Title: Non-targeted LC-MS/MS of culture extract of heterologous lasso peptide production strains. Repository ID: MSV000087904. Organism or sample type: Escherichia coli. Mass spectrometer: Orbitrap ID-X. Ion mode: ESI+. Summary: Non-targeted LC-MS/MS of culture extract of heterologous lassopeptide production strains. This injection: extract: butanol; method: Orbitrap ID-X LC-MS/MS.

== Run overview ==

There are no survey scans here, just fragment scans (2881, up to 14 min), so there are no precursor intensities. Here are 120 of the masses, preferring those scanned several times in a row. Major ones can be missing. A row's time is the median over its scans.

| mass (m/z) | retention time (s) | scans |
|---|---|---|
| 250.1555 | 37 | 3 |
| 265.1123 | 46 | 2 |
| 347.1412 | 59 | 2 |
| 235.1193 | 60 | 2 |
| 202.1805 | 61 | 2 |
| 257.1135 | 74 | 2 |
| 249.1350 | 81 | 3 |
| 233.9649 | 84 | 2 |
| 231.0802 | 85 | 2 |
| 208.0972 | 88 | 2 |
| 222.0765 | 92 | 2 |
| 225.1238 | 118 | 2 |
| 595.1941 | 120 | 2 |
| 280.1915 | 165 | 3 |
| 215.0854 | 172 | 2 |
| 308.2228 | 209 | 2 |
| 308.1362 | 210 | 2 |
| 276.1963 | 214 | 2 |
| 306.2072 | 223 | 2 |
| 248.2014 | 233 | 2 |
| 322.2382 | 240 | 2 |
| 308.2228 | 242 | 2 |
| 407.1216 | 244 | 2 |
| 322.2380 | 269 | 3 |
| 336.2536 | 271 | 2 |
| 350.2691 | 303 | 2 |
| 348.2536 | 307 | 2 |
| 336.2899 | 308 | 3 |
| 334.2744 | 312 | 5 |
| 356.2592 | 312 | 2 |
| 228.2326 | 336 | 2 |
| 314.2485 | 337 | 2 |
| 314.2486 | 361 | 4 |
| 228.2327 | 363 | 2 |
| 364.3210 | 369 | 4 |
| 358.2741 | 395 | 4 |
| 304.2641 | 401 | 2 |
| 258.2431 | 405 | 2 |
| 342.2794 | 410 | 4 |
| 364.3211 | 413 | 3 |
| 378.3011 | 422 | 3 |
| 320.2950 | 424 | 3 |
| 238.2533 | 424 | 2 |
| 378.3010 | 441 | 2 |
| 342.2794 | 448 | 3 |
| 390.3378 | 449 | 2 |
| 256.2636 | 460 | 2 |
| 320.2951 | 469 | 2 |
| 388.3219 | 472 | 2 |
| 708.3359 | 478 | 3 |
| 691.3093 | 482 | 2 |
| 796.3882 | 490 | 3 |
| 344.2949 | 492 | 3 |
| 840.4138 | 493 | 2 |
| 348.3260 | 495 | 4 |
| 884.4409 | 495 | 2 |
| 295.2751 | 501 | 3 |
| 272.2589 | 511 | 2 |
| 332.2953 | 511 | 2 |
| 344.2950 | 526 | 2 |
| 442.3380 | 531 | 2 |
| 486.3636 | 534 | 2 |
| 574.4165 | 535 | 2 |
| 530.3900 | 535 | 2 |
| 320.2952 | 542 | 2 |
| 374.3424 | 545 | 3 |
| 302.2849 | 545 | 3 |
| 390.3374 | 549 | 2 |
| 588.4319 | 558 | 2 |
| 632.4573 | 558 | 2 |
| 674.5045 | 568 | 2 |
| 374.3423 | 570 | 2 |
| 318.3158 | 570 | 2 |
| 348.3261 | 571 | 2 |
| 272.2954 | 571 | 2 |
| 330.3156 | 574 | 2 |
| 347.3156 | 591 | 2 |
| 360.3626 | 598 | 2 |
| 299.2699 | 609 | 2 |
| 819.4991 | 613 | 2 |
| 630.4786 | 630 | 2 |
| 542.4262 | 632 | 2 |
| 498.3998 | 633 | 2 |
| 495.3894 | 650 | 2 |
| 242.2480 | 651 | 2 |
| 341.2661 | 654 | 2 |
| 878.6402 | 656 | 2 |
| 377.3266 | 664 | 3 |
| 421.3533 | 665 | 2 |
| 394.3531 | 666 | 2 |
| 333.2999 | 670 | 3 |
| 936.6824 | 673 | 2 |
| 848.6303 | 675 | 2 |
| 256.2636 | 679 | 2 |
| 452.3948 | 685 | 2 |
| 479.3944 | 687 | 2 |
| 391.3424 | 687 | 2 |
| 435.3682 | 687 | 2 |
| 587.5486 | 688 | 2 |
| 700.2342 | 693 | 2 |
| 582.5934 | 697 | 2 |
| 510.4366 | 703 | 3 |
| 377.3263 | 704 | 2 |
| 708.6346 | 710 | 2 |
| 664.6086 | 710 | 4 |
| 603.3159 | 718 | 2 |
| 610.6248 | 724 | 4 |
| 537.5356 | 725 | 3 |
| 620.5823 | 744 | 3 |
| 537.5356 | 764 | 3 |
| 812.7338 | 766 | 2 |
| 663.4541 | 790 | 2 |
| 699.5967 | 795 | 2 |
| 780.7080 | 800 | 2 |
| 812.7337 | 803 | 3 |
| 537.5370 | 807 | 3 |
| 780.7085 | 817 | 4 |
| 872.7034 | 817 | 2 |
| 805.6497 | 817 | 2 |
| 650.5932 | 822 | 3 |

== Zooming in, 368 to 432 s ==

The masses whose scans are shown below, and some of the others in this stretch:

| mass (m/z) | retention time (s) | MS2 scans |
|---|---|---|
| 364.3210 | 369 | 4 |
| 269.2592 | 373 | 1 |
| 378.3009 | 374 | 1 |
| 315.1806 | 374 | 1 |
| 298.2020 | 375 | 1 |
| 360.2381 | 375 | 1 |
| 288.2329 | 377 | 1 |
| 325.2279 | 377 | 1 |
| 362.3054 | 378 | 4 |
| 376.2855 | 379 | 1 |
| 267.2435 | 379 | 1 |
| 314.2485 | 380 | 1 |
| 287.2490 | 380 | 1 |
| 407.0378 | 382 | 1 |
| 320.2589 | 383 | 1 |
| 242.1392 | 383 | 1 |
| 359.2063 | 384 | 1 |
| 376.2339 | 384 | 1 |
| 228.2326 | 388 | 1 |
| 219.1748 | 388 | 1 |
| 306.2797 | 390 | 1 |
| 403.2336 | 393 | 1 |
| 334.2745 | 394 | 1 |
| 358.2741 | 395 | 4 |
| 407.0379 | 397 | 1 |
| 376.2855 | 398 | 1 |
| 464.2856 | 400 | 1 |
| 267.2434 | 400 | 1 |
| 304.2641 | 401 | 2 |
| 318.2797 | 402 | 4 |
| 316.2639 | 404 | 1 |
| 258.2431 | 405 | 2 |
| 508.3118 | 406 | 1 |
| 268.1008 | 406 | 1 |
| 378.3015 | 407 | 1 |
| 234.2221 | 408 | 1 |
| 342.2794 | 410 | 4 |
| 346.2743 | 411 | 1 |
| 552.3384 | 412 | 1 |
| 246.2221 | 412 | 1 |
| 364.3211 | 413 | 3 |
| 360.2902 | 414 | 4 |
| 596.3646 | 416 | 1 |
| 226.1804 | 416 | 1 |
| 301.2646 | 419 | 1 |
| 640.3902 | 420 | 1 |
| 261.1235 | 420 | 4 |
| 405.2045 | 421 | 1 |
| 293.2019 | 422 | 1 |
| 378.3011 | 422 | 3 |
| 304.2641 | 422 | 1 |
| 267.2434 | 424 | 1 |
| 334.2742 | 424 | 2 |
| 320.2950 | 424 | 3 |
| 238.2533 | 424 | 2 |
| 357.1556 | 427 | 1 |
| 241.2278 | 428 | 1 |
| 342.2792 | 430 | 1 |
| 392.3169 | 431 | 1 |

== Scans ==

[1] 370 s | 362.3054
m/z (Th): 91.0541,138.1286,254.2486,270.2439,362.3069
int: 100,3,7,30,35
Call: [M]+ of C23H40NO2; probably C[N+](C)(CCCCCCCCCCCCCC(=O)O)Cc1ccccc1 or a near isomer. Confidence 0.80.
Peak formulas, by exact mass: 91.0541 = C7H7+ | 362.3069 = C23H40NO2+ precursor

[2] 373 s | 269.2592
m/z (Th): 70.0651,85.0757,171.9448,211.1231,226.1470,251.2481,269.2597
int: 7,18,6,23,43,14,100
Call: Best ion formula, uncertain: C16H33N2O+. A better scan would help confirm this.

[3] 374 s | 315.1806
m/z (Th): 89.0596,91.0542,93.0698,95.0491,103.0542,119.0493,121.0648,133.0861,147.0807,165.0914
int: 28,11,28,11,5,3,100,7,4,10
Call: [M+H]+ of C16H26O6, probably 2-[2-[2-[2-(2-phenoxyethoxy)ethoxy]ethoxy]ethoxy]ethanol, OCCOCCOCCOCCOCCOc1ccccc1. Confidence 0.72. Likely class: Phenol ethers.
Candidates for C16H26O6 [M+H]+, with the chance of each: 2-[2-[2-[2-(2-phenoxyethoxy)ethoxy]ethoxy]ethoxy]ethanol, OCCOCCOCCOCCOCCOc1ccccc1, p=72% | other, p=28%
Peak formulas, by exact mass: 89.0596 = C4H9O2+ (piece *CCOCCO) | 91.0542 = C7H7+ | 93.0698 = C7H9+ | 95.0491 = C6H7O+ (piece *Oc1ccccc1) | 103.0542 = C8H7+ | 121.0648 = C8H9O+ (piece *CCOc1ccccc1) | 133.0861 = C6H13O3+ (piece *CCOCCOCCO) | 165.0914 = C10H13O2+ (piece *CCOCCOc1ccccc1)

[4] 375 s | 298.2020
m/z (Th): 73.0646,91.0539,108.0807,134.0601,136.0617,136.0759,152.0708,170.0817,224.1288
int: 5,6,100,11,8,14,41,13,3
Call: Ion C16H28NO4+, likely [M+H]+ of C16H27NO4; structure open. Confidence 0.73.
Peak formulas, by exact mass: 73.0646 = C4H9O+ | 91.0539 = C7H7+ | 108.0807 = C7H10N+ (C9H18O4 lost) | 134.0601 = C8H8NO+ | 136.0759 = C8H10NO+ (C8H18O3 lost) | 152.0708 = C8H10NO2+ (C8H18O2 lost) | 170.0817 = C8H12NO3+ (C8H16O lost)

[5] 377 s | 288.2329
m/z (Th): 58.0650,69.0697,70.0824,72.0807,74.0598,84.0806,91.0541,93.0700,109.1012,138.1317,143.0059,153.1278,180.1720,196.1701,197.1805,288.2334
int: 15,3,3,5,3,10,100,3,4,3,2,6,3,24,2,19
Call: Ion C19H30NO+, likely [M]+ of C19H30NO; structure open. Confidence 0.73.
Peak formulas, by exact mass: 58.0650 = C3H8N+ | 72.0807 = C4H10N+ | 84.0806 = C5H10N+ | 91.0541 = C7H7+ (C12H23NO lost) | 109.1012 = C8H13+ (C11H17NO lost) | 153.1278 = C10H17O+ (C9H13N lost) | 196.1701 = C12H22NO+ (C7H8 lost) | 288.2334 = C19H30NO+ precursor

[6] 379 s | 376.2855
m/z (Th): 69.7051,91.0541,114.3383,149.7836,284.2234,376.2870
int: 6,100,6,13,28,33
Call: Composition C23H38NO3+; not identified further. Confidence 1.00.
Peak formulas, by exact mass: 91.0541 = C7H7+ | 376.2870 = C23H38NO3+ precursor

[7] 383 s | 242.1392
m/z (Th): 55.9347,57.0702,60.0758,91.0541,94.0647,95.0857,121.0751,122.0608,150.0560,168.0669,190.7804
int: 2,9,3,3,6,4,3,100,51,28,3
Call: Fragments with one fitting formula: 94.0647 C6H8N+, 57.0702 C4H9+.

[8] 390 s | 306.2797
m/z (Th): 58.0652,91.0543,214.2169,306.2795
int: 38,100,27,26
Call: Ion C20H36NO+, likely [M]+ of C20H36NO; structure open. Confidence 0.84. Likely class: Benzene and substituted derivatives.
Candidates for C20H36NO [M]+, with the chance of each: CCCCCCCCCCCC[N+](C)(O)Cc1ccccc1 (in silico), p=7% | C[N+](C)(CCCCCCCCCCCO)Cc1ccccc1 (in silico), p=6% | other, p=87%
Peak formulas, by exact mass: 58.0652 = C3H8N+ | 91.0543 = C7H7+ | 214.2169 = C13H28NO+ (C7H8 lost) | 306.2795 = C20H36NO+ precursor

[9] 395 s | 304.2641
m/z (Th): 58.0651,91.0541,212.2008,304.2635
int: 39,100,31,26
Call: Ion C20H34NO+, likely [M]+ of C20H34NO; structure open. Confidence 0.95. Likely class: Benzene and substituted derivatives.
Candidates for C20H34NO [M]+, with the chance of each: CC(=O)CCCCCCCCC[N+](C)(C)Cc1ccccc1 (in silico), p=22% | other, p=78%
Peak formulas, by exact mass: 58.0651 = C3H8N+ | 91.0541 = C7H7+ | 212.2008 = C13H26NO+ (C7H8 lost) | 304.2635 = C20H34NO+ precursor

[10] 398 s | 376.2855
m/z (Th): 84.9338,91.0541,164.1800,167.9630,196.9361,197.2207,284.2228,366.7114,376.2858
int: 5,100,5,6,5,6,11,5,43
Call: Composition C23H38NO3+; not identified further. Confidence 0.99.
Peak formulas, by exact mass: 91.0541 = C7H7+ | 376.2858 = C23H38NO3+ precursor

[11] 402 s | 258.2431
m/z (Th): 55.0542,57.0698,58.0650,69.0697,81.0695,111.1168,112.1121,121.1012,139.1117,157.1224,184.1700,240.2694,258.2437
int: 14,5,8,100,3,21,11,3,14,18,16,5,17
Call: Ion C15H32NO2+, likely [M+H]+ of C15H31NO2; structure open. Confidence 0.92. Likely class: Fatty Acyls.
Peak formulas, by exact mass: 55.0542 = C4H7+ | 57.0698 = C4H9+ | 58.0650 = C3H8N+ | 69.0697 = C5H9+ (C10H23NO2 lost) | 111.1168 = C8H15+ (C7H17NO2 lost) | 112.1121 = C7H14N+ (C8H18O2 lost) | 139.1117 = C9H15O+ | 157.1224 = C9H17O2+ (C6H15N lost) | 184.1700 = C11H22NO+ (C4H10O lost) | 258.2437 = C15H32NO2+ precursor

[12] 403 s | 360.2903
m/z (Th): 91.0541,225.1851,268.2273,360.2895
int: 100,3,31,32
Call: Composition C23H38NO2+; not identified further. Confidence 1.00. Likely class: Benzene and substituted derivatives.
Peak formulas, by exact mass: 91.0541 = C7H7+ | 268.2273 = C16H30NO2+ (C7H8 lost) | 360.2895 = C23H38NO2+ precursor

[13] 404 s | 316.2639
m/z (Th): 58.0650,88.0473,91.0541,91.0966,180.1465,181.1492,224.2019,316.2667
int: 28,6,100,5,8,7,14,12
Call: Ion C21H34NO+, likely [M]+ of C21H34NO; structure open. Confidence 0.85. Likely class: Benzene and substituted derivatives.
Candidates for C21H34NO [M]+, with the chance of each: C=CC(=O)CCCCCCCCC[N+](C)(C)Cc1ccccc1 (in silico), p=8% | C=C(C)C(=O)CCCCCCCC[N+](C)(C)Cc1ccccc1 (in silico), p=4% | C=CCCCCCCCCC(=O)C[N+](C)(C)Cc1ccccc1 (in silico), p=3% | other, p=85%
Peak formulas, by exact mass: 58.0650 = C3H8N+ | 91.0541 = C7H7+ | 316.2667 = C21H34NO+ precursor

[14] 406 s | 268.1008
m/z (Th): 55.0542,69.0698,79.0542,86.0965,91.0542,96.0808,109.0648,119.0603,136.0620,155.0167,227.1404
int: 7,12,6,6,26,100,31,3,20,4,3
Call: Ion C13H18NO3S+, likely [M+H]+ of C13H17NO3S; structure open. Confidence 0.98. Likely class: Benzene and substituted derivatives.
Candidates, with the chance of each: 5-cyanopentyl 4-methylbenzenesulfonate, Cc1ccc(S(=O)(=O)OCCCCCC#N)cc1 as [M+H]+, p=30% | (cyclohexylideneamino) 4-methylbenzenesulfonate, Cc1ccc(S(=O)(=O)ON=C2CCCCC2)cc1 as [M+H]+, p=7% | 6-[(4-methylphenyl)sulfonylamino]hexanoic acid, Cc1ccc(S(=O)(=O)NCCCCCC(=O)O)cc1 as [M+H-H2O]+, p=3% | other, p=60%
Peak formulas, by exact mass: 55.0542 = C4H7+ | 69.0698 = C5H9+ (C8H9NO3S lost) | 79.0542 = C6H7+ (C7H11NO3S lost) | 86.0965 = C5H12N+ (C8H6O3S lost) | 91.0542 = C7H7+ (C6H11NO3S lost) | 96.0808 = C6H10N+ (C7H8O3S lost) | 109.0648 = C7H9O+ (C6H9NO2S lost)

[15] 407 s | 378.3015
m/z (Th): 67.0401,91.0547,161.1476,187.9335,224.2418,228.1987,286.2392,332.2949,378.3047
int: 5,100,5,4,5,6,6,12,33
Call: Composition C23H40NO3+; not identified further. A better scan would help confirm this. Confidence 0.90.
Peak formulas, by exact mass: 91.0547 = C7H7+ | 332.2949 = C22H38NO+ (CH2O2 lost)

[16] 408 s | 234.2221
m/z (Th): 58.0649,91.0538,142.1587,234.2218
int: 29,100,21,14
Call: Ion C16H28N+, likely [M+H]+ of C16H27N; structure open. Confidence 0.94. Likely class: Benzene and substituted derivatives.
Peak formulas, by exact mass: 58.0649 = C3H8N+ (C13H20 lost) | 91.0538 = C7H7+ (C9H21N lost) | 142.1587 = C9H20N+ (C7H8 lost) | 234.2218 = C16H28N+ precursor

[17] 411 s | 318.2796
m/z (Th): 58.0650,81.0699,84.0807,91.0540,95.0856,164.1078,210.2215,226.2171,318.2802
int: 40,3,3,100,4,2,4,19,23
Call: Composition C21H36NO+; not identified further. Confidence 1.00. Likely class: Benzene and substituted derivatives.
Peak formulas, by exact mass: 58.0650 = C3H8N+ | 91.0540 = C7H7+ | 210.2215 = C14H28N+ (C7H8O lost) | 226.2171 = C14H28NO+ (C7H8 lost) | 318.2802 = C21H36NO+ precursor

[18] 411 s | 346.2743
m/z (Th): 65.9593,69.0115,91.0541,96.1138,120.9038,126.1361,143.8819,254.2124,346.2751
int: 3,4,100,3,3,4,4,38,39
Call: Composition C22H36NO2+; not identified further. Confidence 0.99.
Peak formulas, by exact mass: 91.0541 = C7H7+ | 346.2751 = C22H36NO2+ precursor

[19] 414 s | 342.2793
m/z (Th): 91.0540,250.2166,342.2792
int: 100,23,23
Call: Composition C23H36NO+; not identified further. Confidence 0.99.
Peak formulas, by exact mass: 91.0540 = C7H7+ | 250.2166 = C16H28NO+ (C7H8 lost) | 342.2792 = C23H36NO+ precursor

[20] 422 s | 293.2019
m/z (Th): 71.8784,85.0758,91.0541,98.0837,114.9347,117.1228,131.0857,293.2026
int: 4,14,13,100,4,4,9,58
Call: Best ion formula, uncertain: C20H25N2+. Confidence 0.82.
Peak formulas, by exact mass: 85.0758 = C4H9N2+ | 91.0541 = C7H7+ | 131.0857 = C10H11+ (C10H14N2 lost) | 293.2026 = C20H25N2+ precursor

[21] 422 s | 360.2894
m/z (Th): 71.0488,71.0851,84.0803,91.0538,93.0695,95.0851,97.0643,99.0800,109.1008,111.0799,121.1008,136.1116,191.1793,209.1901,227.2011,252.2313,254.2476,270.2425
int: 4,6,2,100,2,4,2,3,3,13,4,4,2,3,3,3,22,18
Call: Composition C23H38NO2+; not identified further. Confidence 0.99.
Peak formulas, by exact mass: 71.0851 = C5H11+ | 91.0538 = C7H7+ | 95.0851 = C7H11+ | 111.0799 = C7H11O+ | 254.2476 = C16H32NO+ (C7H6O lost) | 270.2425 = C16H32NO2+ (C7H6 lost)

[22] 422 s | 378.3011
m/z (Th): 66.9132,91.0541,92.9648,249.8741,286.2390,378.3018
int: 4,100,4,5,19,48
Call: Composition C23H40NO3+; not identified further. Confidence 0.98.
Peak formulas, by exact mass: 91.0541 = C7H7+ | 378.3018 = C23H40NO3+ precursor

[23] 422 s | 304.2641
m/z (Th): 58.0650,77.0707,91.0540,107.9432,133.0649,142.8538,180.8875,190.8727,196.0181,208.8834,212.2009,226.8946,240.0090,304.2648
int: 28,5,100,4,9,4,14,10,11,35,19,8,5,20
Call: Best ion formula, uncertain: C20H34NO+. The call may need more than this one scan. Confidence 0.74.
Candidates for C20H34NO [M]+, with the chance of each: CC(=O)CCCCCCCCC[N+](C)(C)Cc1ccccc1 (in silico), p=14% | other, p=86%
Peak formulas, by exact mass: 58.0650 = C3H8N+ | 91.0540 = C7H7+ | 133.0649 = C9H9O+ (C11H25N lost) | 212.2009 = C13H26NO+ (C7H8 lost) | 304.2648 = C20H34NO+ precursor

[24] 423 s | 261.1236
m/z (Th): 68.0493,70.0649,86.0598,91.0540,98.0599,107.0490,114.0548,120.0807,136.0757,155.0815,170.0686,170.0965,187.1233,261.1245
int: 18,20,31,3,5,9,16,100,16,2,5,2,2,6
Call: Ion C14H17N2O3+, likely [M+H]+ of C14H16N2O3; structure open. Confidence 0.94. Likely class: Carboxylic acids and derivatives.
Peak formulas, by exact mass: 68.0493 = C4H6N+ (C10H11NO3 lost) | 70.0649 = C4H8N+ (C10H9NO3 lost) | 86.0598 = C4H8NO+ (C10H9NO2 lost) | 98.0599 = C5H8NO+ (C9H9NO2 lost) | 107.0490 = C7H7O+ (C7H10N2O2 lost) | 114.0548 = C5H8NO2+ (C9H9NO lost) | 120.0807 = C8H10N+ (C6H7NO3 lost) | 136.0757 = C8H10NO+ (C6H7NO2 lost) | 261.1245 = C14H17N2O3+ precursor

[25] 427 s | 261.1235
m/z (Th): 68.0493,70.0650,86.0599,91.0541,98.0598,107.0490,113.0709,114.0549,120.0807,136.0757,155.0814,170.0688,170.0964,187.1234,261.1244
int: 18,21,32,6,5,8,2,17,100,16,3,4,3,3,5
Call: Ion C14H17N2O3+, likely [M+H]+ of C14H16N2O3; structure open. Confidence 0.94. Likely class: Carboxylic acids and derivatives.
Peak formulas, by exact mass: 68.0493 = C4H6N+ (C10H11NO3 lost) | 70.0650 = C4H8N+ (C10H9NO3 lost) | 86.0599 = C4H8NO+ (C10H9NO2 lost) | 91.0541 = C7H7+ (C7H10N2O3 lost) | 98.0598 = C5H8NO+ (C9H9NO2 lost) | 107.0490 = C7H7O+ (C7H10N2O2 lost) | 114.0549 = C5H8NO2+ (C9H9NO lost) | 120.0807 = C8H10N+ (C6H7NO3 lost) | 136.0757 = C8H10NO+ (C6H7NO2 lost) | 261.1244 = C14H17N2O3+ precursor

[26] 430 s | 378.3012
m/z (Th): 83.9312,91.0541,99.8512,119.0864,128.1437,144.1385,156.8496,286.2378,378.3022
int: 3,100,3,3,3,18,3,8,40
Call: Composition C23H40NO3+; not identified further. Confidence 0.98.
Peak formulas, by exact mass: 91.0541 = C7H7+ | 144.1385 = C8H18NO+ | 286.2378 = C16H32NO3+ (C7H8 lost) | 378.3022 = C23H40NO3+ precursor

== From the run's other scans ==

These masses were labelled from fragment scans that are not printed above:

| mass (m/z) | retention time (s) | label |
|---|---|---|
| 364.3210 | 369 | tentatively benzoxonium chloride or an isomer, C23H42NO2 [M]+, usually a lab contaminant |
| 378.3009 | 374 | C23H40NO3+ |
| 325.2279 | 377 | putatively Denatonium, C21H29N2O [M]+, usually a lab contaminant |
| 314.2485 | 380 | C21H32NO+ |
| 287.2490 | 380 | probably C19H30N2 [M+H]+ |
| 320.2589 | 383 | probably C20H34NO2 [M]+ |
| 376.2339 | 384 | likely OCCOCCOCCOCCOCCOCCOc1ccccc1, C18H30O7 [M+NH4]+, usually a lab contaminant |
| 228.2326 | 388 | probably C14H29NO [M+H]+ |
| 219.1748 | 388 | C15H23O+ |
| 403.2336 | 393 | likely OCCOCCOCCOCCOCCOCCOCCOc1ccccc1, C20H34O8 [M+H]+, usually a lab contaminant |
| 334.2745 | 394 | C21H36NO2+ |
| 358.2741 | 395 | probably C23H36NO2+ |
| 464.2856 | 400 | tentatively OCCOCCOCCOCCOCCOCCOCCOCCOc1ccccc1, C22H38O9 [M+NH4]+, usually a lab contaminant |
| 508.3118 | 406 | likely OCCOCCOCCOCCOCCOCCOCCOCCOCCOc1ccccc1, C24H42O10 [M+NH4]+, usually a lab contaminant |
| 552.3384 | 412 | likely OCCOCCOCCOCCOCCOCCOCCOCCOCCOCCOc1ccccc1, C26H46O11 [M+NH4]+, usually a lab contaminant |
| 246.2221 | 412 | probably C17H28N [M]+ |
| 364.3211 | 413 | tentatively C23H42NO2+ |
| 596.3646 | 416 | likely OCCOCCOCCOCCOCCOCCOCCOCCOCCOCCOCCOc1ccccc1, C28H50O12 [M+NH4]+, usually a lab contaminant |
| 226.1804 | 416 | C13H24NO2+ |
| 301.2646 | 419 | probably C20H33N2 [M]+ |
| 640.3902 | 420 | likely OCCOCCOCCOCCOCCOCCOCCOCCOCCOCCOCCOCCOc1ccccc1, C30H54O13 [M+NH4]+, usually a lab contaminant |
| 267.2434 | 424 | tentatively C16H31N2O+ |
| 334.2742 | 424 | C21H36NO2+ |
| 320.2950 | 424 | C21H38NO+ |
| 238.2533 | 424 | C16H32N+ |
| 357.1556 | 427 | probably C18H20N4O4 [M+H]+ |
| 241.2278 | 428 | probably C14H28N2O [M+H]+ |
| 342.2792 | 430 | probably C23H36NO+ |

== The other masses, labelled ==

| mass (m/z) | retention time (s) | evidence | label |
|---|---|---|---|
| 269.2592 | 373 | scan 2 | tentatively C16H33N2O+ |
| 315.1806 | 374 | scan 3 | likely 2-[2-[2-[2-(2-phenoxyethoxy)ethoxy]ethoxy]ethoxy]ethanol, C16H26O6 [M+H]+, usually a lab contaminant |
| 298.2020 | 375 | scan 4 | probably C16H27NO4 [M+H]+ |
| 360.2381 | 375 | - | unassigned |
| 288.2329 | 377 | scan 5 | probably C19H30NO [M]+ |
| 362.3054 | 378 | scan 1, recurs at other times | likely C[N+](C)(CCCCCCCCCCCCCC(=O)O)Cc1ccccc1 or an isomer, C23H40NO2 [M]+ (perhaps background, or a peak's tail) |
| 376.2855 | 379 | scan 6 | C23H38NO3+ |
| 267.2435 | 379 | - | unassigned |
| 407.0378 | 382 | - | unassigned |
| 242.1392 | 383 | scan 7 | unassigned |
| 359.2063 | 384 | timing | probably [M+H]+ of the molecule that gives 376.2339 (likely OCCOCCOCCOCCOCCOCCOc1ccccc1), usually a lab contaminant |
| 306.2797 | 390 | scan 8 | probably C20H36NO [M]+ |
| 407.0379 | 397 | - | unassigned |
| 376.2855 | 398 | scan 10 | C23H38NO3+ |
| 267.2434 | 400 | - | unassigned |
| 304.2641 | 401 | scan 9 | probably C20H34NO [M]+ |
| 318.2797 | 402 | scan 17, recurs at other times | C21H36NO+ (perhaps background, or a peak's tail) |
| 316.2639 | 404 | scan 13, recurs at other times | probably C21H34NO [M]+ (perhaps background, or a peak's tail) |
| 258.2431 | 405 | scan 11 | probably C15H31NO2 [M+H]+ |
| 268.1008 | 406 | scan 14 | probably C13H17NO3S [M+H]+ |
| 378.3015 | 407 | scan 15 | probably C23H40NO3+ |
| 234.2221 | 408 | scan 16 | probably C16H27N [M+H]+ |
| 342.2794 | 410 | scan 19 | C23H36NO+ |
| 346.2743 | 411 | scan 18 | C22H36NO2+ |
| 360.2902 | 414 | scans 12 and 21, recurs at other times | C23H38NO2+ (perhaps background, or a peak's tail) |
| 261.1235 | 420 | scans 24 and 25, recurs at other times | probably C14H16N2O3 [M+H]+ (perhaps background, or a peak's tail) |
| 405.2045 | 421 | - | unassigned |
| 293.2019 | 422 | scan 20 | tentatively C20H25N2+ |
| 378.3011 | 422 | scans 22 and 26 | C23H40NO3+ |
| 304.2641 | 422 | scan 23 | tentatively C20H34NO+ |
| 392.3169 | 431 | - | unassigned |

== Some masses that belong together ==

- At 384 s, 2 masses probably come from one molecule, likely OCCOCCOCCOCCOCCOCCOc1ccccc1 (C18H30O7), usually a lab contaminant: 376.2339 [M+NH4]+ and 359.2063 [M+H]+.